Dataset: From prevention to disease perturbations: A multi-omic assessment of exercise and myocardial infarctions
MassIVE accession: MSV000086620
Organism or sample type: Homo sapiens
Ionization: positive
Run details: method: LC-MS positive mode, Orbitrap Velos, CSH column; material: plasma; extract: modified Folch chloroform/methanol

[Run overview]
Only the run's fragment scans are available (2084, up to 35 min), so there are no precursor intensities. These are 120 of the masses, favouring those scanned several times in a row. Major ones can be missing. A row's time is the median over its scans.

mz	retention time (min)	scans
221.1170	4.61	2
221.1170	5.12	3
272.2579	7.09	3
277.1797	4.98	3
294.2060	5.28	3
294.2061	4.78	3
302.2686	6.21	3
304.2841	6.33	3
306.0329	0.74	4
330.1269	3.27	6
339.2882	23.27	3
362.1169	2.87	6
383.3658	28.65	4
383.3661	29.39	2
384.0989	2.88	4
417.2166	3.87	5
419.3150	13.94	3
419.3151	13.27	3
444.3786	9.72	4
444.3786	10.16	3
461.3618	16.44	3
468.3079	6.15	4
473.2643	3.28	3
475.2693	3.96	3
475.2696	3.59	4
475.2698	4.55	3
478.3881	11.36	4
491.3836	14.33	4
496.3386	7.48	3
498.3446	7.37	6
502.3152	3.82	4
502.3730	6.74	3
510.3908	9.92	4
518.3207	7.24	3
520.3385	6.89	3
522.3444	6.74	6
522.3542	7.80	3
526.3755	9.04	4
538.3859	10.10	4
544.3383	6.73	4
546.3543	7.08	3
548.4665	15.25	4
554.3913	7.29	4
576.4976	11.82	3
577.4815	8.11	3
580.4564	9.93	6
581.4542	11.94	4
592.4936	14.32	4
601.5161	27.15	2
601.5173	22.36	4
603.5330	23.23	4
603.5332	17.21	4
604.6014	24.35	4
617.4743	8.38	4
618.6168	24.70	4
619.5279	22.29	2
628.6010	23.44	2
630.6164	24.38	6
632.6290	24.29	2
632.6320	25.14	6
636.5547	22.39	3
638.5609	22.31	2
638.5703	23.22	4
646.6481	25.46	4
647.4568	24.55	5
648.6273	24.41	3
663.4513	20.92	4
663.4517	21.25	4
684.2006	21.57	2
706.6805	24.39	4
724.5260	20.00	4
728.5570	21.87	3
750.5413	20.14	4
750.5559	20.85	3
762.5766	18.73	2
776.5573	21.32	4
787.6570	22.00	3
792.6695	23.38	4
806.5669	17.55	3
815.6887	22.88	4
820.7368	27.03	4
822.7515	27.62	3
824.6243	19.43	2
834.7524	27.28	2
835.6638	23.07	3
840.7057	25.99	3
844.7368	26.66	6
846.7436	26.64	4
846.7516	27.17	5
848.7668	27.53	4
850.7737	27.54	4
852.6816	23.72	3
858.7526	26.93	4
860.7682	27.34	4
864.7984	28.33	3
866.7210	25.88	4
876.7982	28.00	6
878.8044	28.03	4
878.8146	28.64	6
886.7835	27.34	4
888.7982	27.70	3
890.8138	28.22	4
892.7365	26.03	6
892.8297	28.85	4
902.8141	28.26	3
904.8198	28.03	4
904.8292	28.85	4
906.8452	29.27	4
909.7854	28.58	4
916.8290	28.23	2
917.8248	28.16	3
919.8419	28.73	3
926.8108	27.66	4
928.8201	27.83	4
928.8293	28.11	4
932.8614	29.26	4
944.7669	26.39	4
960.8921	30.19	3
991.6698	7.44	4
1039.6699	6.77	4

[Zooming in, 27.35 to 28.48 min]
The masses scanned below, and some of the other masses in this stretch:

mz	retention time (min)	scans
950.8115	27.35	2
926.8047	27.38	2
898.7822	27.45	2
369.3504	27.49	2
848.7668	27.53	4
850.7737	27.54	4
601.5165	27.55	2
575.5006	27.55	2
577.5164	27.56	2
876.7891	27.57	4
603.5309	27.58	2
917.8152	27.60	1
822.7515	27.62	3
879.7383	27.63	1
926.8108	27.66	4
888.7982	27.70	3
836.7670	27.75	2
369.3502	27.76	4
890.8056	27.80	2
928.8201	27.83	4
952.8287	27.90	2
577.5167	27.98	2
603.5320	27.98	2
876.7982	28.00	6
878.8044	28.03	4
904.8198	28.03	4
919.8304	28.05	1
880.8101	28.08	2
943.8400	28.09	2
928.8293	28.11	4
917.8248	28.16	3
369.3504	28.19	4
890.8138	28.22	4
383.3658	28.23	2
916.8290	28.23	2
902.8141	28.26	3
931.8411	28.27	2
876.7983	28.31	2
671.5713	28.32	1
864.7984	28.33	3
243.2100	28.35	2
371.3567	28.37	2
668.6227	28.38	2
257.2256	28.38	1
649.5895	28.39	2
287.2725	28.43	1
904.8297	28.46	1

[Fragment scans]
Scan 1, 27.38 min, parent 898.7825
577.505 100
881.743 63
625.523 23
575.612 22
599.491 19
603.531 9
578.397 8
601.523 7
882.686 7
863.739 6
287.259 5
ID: The ion is C57H104NO6+. Likely class: Glycerolipids.
Fragment ions: 287.259: C17H35O3+; 575.612: C40H79O+; 577.505: C36H67NO4+•; 599.491: C38H65NO4+•

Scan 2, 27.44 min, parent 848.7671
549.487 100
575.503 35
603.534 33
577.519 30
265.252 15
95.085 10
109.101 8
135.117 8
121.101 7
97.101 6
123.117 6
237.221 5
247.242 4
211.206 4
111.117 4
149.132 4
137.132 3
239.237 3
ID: [M+NH4]+ of TG 50:2, C53H98O6 (rule-based lipid annotation).
Fragment ions: 95.085: C7H11+; 97.101: C7H13+; 109.101: C8H13+; 121.101: C9H13+; 123.117: C9H15+; 135.117: C10H15+; 211.206: C14H27O+; 237.221: C16H29O+; 247.242: C18H31+; 265.252: C18H33O+; 549.487: C35H65O4+; 575.503: C37H67O4+; 577.519: C37H69O4+; 603.534: C39H71O4+

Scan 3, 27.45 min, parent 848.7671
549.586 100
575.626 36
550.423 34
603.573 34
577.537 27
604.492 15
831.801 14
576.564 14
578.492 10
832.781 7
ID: Tentative composition C53H102NO6+.
Fragment ions: 550.423: C33H58O6+•; 578.492: C36H66O5+•; 603.573: C40H75O3+

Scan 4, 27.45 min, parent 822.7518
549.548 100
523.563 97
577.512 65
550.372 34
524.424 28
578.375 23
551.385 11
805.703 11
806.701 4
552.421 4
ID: Tentative composition C51H100NO6+.

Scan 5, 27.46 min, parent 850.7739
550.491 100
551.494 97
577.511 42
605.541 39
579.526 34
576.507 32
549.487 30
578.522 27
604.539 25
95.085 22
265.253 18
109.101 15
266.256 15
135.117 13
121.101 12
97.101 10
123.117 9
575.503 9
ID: Tentative composition C53H102NO6+. The selected precursor is its M+2 isotope peak.

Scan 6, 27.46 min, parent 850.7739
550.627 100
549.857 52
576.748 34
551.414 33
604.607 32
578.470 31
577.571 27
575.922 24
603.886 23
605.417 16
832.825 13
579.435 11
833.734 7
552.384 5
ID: Tentative composition C53H102NO6+. The selected precursor is its M+2 isotope peak.

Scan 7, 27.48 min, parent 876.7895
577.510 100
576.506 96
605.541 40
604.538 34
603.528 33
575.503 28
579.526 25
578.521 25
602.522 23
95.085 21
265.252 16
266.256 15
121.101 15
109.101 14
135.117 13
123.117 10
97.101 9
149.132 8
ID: The ion is C55H104NO6+. The selected precursor is its M+2 isotope peak.

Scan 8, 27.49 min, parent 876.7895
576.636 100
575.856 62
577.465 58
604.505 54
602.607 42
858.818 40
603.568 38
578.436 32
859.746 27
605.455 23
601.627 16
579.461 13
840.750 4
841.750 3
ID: Tentative composition C55H104NO6+. The selected precursor is its M+2 isotope peak.

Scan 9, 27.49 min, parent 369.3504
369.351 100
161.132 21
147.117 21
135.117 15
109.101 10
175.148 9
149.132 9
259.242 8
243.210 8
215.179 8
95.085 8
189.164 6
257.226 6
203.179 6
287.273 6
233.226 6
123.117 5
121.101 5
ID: The ion is C27H45+. Likely class: Steroids and steroid derivatives.
Fragment ions: 95.085: C7H11+; 109.101: C8H13+; 121.101: C9H13+; 123.117: C9H15+; 135.117: C10H15+; 147.117: C11H15+; 149.132: C11H17+; 161.132: C12H17+; 175.148: C13H19+ loss of C14H26; 189.164: C14H21+ loss of C13H24; 203.179: C15H23+ loss of C12H22; 215.179: C16H23+ loss of C11H22; 233.226: C17H29+ loss of C10H16; 243.210: C18H27+ loss of C9H18; 257.226: C19H29+ loss of C8H16; 259.242: C19H31+ loss of C8H14; 287.273: C21H35+ loss of C6H10; 369.351: C27H45+ precursor

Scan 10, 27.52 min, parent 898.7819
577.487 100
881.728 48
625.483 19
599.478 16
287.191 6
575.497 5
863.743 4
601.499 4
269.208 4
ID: Tentative composition C57H104NO6+.

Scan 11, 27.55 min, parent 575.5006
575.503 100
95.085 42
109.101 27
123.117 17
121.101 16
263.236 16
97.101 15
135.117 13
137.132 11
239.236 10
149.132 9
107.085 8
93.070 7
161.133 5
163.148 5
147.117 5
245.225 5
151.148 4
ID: Likely formula C37H68O5 ([M+H-H2O]+, ion C37H67O4+). Likely class: Glycerolipids.
Fragment ions: 93.070: C7H9+; 95.085: C7H11+; 97.101: C7H13+; 107.085: C8H11+; 109.101: C8H13+; 121.101: C9H13+; 123.117: C9H15+; 135.117: C10H15+; 137.132: C10H17+; 147.117: C11H15+; 149.132: C11H17+; 151.148: C11H19+; 161.133: C12H17+; 163.148: C12H19+; 239.236: C16H31O+; 245.225: C18H29+; 263.236: C18H31O+; 575.503: C37H67O4+ precursor

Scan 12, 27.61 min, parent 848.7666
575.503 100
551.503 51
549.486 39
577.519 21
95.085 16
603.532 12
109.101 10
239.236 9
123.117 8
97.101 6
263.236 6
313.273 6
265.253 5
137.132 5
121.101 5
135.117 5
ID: [M+NH4]+ of TG 50:2, C53H98O6 (rule-based lipid annotation).
Fragment ions: 95.085: C7H11+; 97.101: C7H13+; 109.101: C8H13+; 121.101: C9H13+; 123.117: C9H15+; 135.117: C10H15+; 137.132: C10H17+; 239.236: C16H31O+; 263.236: C18H31O+; 265.253: C18H33O+; 313.273: C19H37O3+; 549.486: C35H65O4+; 551.503: C35H67O4+; 575.503: C37H67O4+; 577.519: C37H69O4+; 603.532: C39H71O4+

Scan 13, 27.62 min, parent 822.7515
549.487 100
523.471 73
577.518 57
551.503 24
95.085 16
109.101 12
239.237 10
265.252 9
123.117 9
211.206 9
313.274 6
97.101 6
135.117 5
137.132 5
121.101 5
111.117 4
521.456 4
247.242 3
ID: Level 3: TG 48:1 | C51H96O6 | [M+NH4]+.
Fragment ions: 95.085: C7H11+; 97.101: C7H13+; 109.101: C8H13+; 111.117: C8H15+; 121.101: C9H13+; 123.117: C9H15+; 135.117: C10H15+; 137.132: C10H17+; 211.206: C14H27O+; 239.237: C16H31O+; 265.252: C18H33O+; 313.274: C19H37O3+; 523.471: C33H63O4+; 549.487: C35H65O4+; 551.503: C35H67O4+; 577.518: C37H69O4+

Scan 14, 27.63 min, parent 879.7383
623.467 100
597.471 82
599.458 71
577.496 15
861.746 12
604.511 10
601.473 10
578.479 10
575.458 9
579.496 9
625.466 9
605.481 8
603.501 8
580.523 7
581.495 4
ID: The ion is C55H100NaO6+. A better scan would help confirm this.

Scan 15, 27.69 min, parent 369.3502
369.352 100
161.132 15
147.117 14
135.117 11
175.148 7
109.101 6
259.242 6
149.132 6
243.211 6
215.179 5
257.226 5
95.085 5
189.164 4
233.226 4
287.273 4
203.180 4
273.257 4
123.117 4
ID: The ion is C27H45+. Likely class: Steroids and steroid derivatives.
Fragment ions: 95.085: C7H11+; 109.101: C8H13+; 123.117: C9H15+; 135.117: C10H15+; 147.117: C11H15+; 149.132: C11H17+; 161.132: C12H17+; 175.148: C13H19+ loss of C14H26; 189.164: C14H21+ loss of C13H24; 203.180: C15H23+ loss of C12H22; 215.179: C16H23+ loss of C11H22; 233.226: C17H29+ loss of C10H16; 243.211: C18H27+ loss of C9H18; 257.226: C19H29+ loss of C8H16; 259.242: C19H31+ loss of C8H14; 273.257: C20H33+ loss of C7H12; 287.273: C21H35+ loss of C6H10; 369.352: C27H45+ precursor

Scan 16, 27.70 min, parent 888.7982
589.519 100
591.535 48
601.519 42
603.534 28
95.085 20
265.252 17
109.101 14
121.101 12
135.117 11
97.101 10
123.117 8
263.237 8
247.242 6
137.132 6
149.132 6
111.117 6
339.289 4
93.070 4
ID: Lipid: TG 53:3 (C56H102O6, [M+NH4]+). Only the total of carbons and double bonds is known.
Fragment ions: 95.085: C7H11+; 97.101: C7H13+; 109.101: C8H13+; 111.117: C8H15+; 121.101: C9H13+; 123.117: C9H15+; 135.117: C10H15+; 137.132: C10H17+; 149.132: C11H17+; 247.242: C18H31+; 263.237: C18H31O+; 265.252: C18H33O+; 339.289: C21H39O3+; 589.519: C38H69O4+; 591.535: C38H71O4+; 601.519: C39H69O4+; 603.534: C39H71O4+

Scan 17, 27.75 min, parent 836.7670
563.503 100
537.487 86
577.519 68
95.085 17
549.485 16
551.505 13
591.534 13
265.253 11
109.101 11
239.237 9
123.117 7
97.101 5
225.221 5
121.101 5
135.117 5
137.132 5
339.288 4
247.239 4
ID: [M+NH4]+ of TG 49:1, C52H98O6 (rule-based lipid annotation). Only the total of carbons and double bonds is known.
Fragment ions: 95.085: C7H11+; 97.101: C7H13+; 109.101: C8H13+; 121.101: C9H13+; 123.117: C9H15+; 135.117: C10H15+; 137.132: C10H17+; 225.221: C15H29O+; 239.237: C16H31O+; 265.253: C18H33O+; 537.487: C34H65O4+; 549.485: C35H65O4+; 563.503: C36H67O4+; 577.519: C37H69O4+; 591.534: C38H71O4+

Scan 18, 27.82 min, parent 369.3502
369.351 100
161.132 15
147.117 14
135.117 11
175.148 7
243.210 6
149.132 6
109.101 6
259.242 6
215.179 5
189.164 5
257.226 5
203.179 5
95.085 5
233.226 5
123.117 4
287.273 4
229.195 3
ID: The ion is C27H45+. Likely class: Steroids and steroid derivatives.
Fragment ions: 95.085: C7H11+; 109.101: C8H13+; 123.117: C9H15+; 135.117: C10H15+; 147.117: C11H15+; 149.132: C11H17+; 161.132: C12H17+; 175.148: C13H19+ loss of C14H26; 189.164: C14H21+ loss of C13H24; 203.179: C15H23+ loss of C12H22; 215.179: C16H23+ loss of C11H22; 229.195: C17H25+ loss of C10H20; 233.226: C17H29+ loss of C10H16; 243.210: C18H27+ loss of C9H18; 257.226: C19H29+ loss of C8H16; 259.242: C19H31+ loss of C8H14; 287.273: C21H35+ loss of C6H10; 369.351: C27H45+ precursor

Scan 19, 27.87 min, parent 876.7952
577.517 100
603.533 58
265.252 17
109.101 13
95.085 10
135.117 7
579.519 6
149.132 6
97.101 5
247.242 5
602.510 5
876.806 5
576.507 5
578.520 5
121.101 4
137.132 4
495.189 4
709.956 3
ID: triacylglycerol; TG 52:2; C55H102O6; [M+NH4]+.
Fragment ions: 95.085: C7H11+; 97.101: C7H13+; 109.101: C8H13+; 121.101: C9H13+; 135.117: C10H15+; 149.132: C11H17+; 247.242: C18H31+; 265.252: C18H33O+; 577.517: C37H69O4+; 603.533: C39H71O4+; 876.806: C55H106NO6+ precursor

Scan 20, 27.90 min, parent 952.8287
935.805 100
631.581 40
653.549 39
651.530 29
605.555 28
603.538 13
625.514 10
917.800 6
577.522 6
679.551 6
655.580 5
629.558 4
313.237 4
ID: Lipid: TG 58:6 (C61H106O6, [M+NH4]+).
Fragment ions: 313.237: C18H33O4+; 603.538: C42H69NO+•; 631.581: C45H75O+; 653.549: C43H73O4+; 935.805: C61H107O6+ loss of NH3

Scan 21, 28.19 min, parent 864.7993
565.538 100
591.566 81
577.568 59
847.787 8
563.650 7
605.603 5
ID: The ion is C54H106NO6+. A better scan would help confirm this.

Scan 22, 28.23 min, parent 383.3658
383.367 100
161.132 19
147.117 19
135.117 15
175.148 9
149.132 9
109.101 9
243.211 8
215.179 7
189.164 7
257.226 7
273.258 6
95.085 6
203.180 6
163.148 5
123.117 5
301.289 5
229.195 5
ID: The ion is C28H47+. Likely class: Steroids and steroid derivatives.
Fragment ions: 95.085: C7H11+; 109.101: C8H13+; 123.117: C9H15+; 135.117: C10H15+; 147.117: C11H15+; 149.132: C11H17+; 161.132: C12H17+; 163.148: C12H19+; 175.148: C13H19+; 189.164: C14H21+ loss of C14H26; 203.180: C15H23+ loss of C13H24; 215.179: C16H23+ loss of C12H24; 229.195: C17H25+ loss of C11H22; 243.211: C18H27+ loss of C10H20; 257.226: C19H29+ loss of C9H18; 273.258: C20H33+ loss of C8H14; 301.289: C22H37+ loss of C6H10; 383.367: C28H47+ precursor

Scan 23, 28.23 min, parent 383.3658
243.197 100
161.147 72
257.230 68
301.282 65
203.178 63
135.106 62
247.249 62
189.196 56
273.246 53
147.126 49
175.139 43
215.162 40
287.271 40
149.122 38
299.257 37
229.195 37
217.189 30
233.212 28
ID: The ion is C28H47+. A better scan would help confirm this. Some main peaks are unassigned, so the spectrum may be mixed.

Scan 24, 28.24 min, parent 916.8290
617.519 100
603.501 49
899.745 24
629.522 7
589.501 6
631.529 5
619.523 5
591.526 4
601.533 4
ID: The ion is C58H110NO6+. A better scan would help confirm this.

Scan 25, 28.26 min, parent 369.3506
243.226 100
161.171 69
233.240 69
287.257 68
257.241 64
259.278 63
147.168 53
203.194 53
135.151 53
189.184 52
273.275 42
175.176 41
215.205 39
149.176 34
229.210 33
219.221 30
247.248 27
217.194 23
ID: Tentative composition C27H45+. A better scan would help confirm this. Some main peaks are unassigned, so the spectrum may be mixed.

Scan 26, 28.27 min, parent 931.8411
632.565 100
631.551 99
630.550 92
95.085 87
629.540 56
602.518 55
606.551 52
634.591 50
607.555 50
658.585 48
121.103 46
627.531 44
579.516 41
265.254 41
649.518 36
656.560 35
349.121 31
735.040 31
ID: Tentative composition C58H111N2O6+. This ion alone may not settle the call.

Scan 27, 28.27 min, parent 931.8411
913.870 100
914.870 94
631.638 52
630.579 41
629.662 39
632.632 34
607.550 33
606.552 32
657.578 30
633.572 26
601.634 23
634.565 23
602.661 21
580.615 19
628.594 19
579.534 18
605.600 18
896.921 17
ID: Tentative composition C58H111N2O6+. This ion alone may not settle the call.

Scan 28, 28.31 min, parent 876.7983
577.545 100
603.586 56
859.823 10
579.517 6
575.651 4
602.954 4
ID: The ion is C55H106NO6+. A better scan would help confirm this.

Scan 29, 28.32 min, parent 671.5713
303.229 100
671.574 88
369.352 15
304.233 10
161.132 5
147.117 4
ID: Level 3: C45H76O2 | [M+Na]+ | CE 18:2 or isomer. The chain is known only by its carbons and double bonds. (cholesteryl ester).
Fragment ions: 161.132: C12H17+; 303.229: C18H32NaO2+; 369.352: C27H45+; 671.574: C45H76NaO2+ precursor

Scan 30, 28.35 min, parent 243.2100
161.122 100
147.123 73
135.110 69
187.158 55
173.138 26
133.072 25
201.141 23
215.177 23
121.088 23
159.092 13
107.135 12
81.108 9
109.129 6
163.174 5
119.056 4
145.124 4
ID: The ion is C18H27+. A better scan would help confirm this. Some main peaks are unassigned, so the spectrum may be mixed.

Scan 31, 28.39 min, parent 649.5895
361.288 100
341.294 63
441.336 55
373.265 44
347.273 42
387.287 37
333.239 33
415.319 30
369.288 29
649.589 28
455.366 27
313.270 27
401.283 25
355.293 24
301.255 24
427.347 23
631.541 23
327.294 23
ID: Elutes with scan 29, and together they fit one molecule, C45H76O2, as [M+Na]+ there and [M+H]+ here. That would make the ion C45H77O2+.

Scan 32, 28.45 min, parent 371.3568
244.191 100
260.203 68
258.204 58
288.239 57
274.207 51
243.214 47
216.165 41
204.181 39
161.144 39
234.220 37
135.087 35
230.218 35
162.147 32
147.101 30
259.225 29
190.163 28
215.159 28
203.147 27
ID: Fragments with one fitting formula: 147.101 C7H15O3+.

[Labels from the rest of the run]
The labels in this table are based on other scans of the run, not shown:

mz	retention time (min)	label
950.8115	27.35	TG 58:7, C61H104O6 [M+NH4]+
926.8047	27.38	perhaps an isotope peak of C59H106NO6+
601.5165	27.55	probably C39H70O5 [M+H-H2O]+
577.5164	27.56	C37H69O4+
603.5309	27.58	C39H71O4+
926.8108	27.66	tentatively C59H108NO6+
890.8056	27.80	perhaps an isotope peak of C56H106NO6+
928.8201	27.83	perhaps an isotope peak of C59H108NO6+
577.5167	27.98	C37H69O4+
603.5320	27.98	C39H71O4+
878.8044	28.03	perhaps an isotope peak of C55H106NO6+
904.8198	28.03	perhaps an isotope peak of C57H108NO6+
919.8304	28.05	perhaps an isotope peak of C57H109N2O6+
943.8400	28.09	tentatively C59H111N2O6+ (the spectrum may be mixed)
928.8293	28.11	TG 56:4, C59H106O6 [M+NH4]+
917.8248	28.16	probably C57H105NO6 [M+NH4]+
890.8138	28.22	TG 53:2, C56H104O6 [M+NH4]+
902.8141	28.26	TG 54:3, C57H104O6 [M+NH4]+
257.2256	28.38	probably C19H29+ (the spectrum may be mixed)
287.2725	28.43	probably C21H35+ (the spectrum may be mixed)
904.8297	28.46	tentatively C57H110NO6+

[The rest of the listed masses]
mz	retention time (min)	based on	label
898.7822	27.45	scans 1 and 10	C57H104NO6+
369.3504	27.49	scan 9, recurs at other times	C27H45+ (perhaps background, or a peak's tail)
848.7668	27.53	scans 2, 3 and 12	TG 50:2, C53H98O6 [M+NH4]+
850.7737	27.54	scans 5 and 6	perhaps an isotope peak of C53H102NO6+
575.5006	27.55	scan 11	probably C37H68O5 [M+H-H2O]+
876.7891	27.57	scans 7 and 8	perhaps an isotope peak of C55H104NO6+
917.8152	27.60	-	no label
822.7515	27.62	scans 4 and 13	TG 48:1, C51H96O6 [M+NH4]+
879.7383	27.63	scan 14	probably C55H100NaO6+
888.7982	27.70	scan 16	TG 53:3, C56H102O6 [M+NH4]+
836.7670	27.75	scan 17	TG 49:1, C52H98O6 [M+NH4]+
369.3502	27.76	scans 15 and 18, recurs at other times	C27H45+ (perhaps background, or a peak's tail)
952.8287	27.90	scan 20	TG 58:6, C61H106O6 [M+NH4]+
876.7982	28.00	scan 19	TG 52:2, C55H102O6 [M+NH4]+
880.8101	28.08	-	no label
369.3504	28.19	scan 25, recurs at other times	tentatively C27H45+ (the spectrum may be mixed) (perhaps background, or a peak's tail)
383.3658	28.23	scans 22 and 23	C28H47+
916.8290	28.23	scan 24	probably C58H110NO6+
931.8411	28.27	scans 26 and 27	tentatively C58H111N2O6+
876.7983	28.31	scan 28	probably C55H106NO6+
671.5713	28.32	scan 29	tentatively CE 18:2 or an isomer, C45H76O2 [M+Na]+
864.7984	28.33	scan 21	probably C54H106NO6+
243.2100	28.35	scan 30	probably C18H27+ (the spectrum may be mixed)
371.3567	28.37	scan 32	no label
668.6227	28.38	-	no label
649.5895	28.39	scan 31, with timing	probably [M+H]+ of the molecule that gives 671.5713 (tentatively CE 18:2 or an isomer)

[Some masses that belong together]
- At 28.32 min, 2 masses probably come from one molecule, tentatively CE 18:2 or an isomer (C45H76O2): 671.5713 [M+Na]+ and 649.5895 [M+H]+.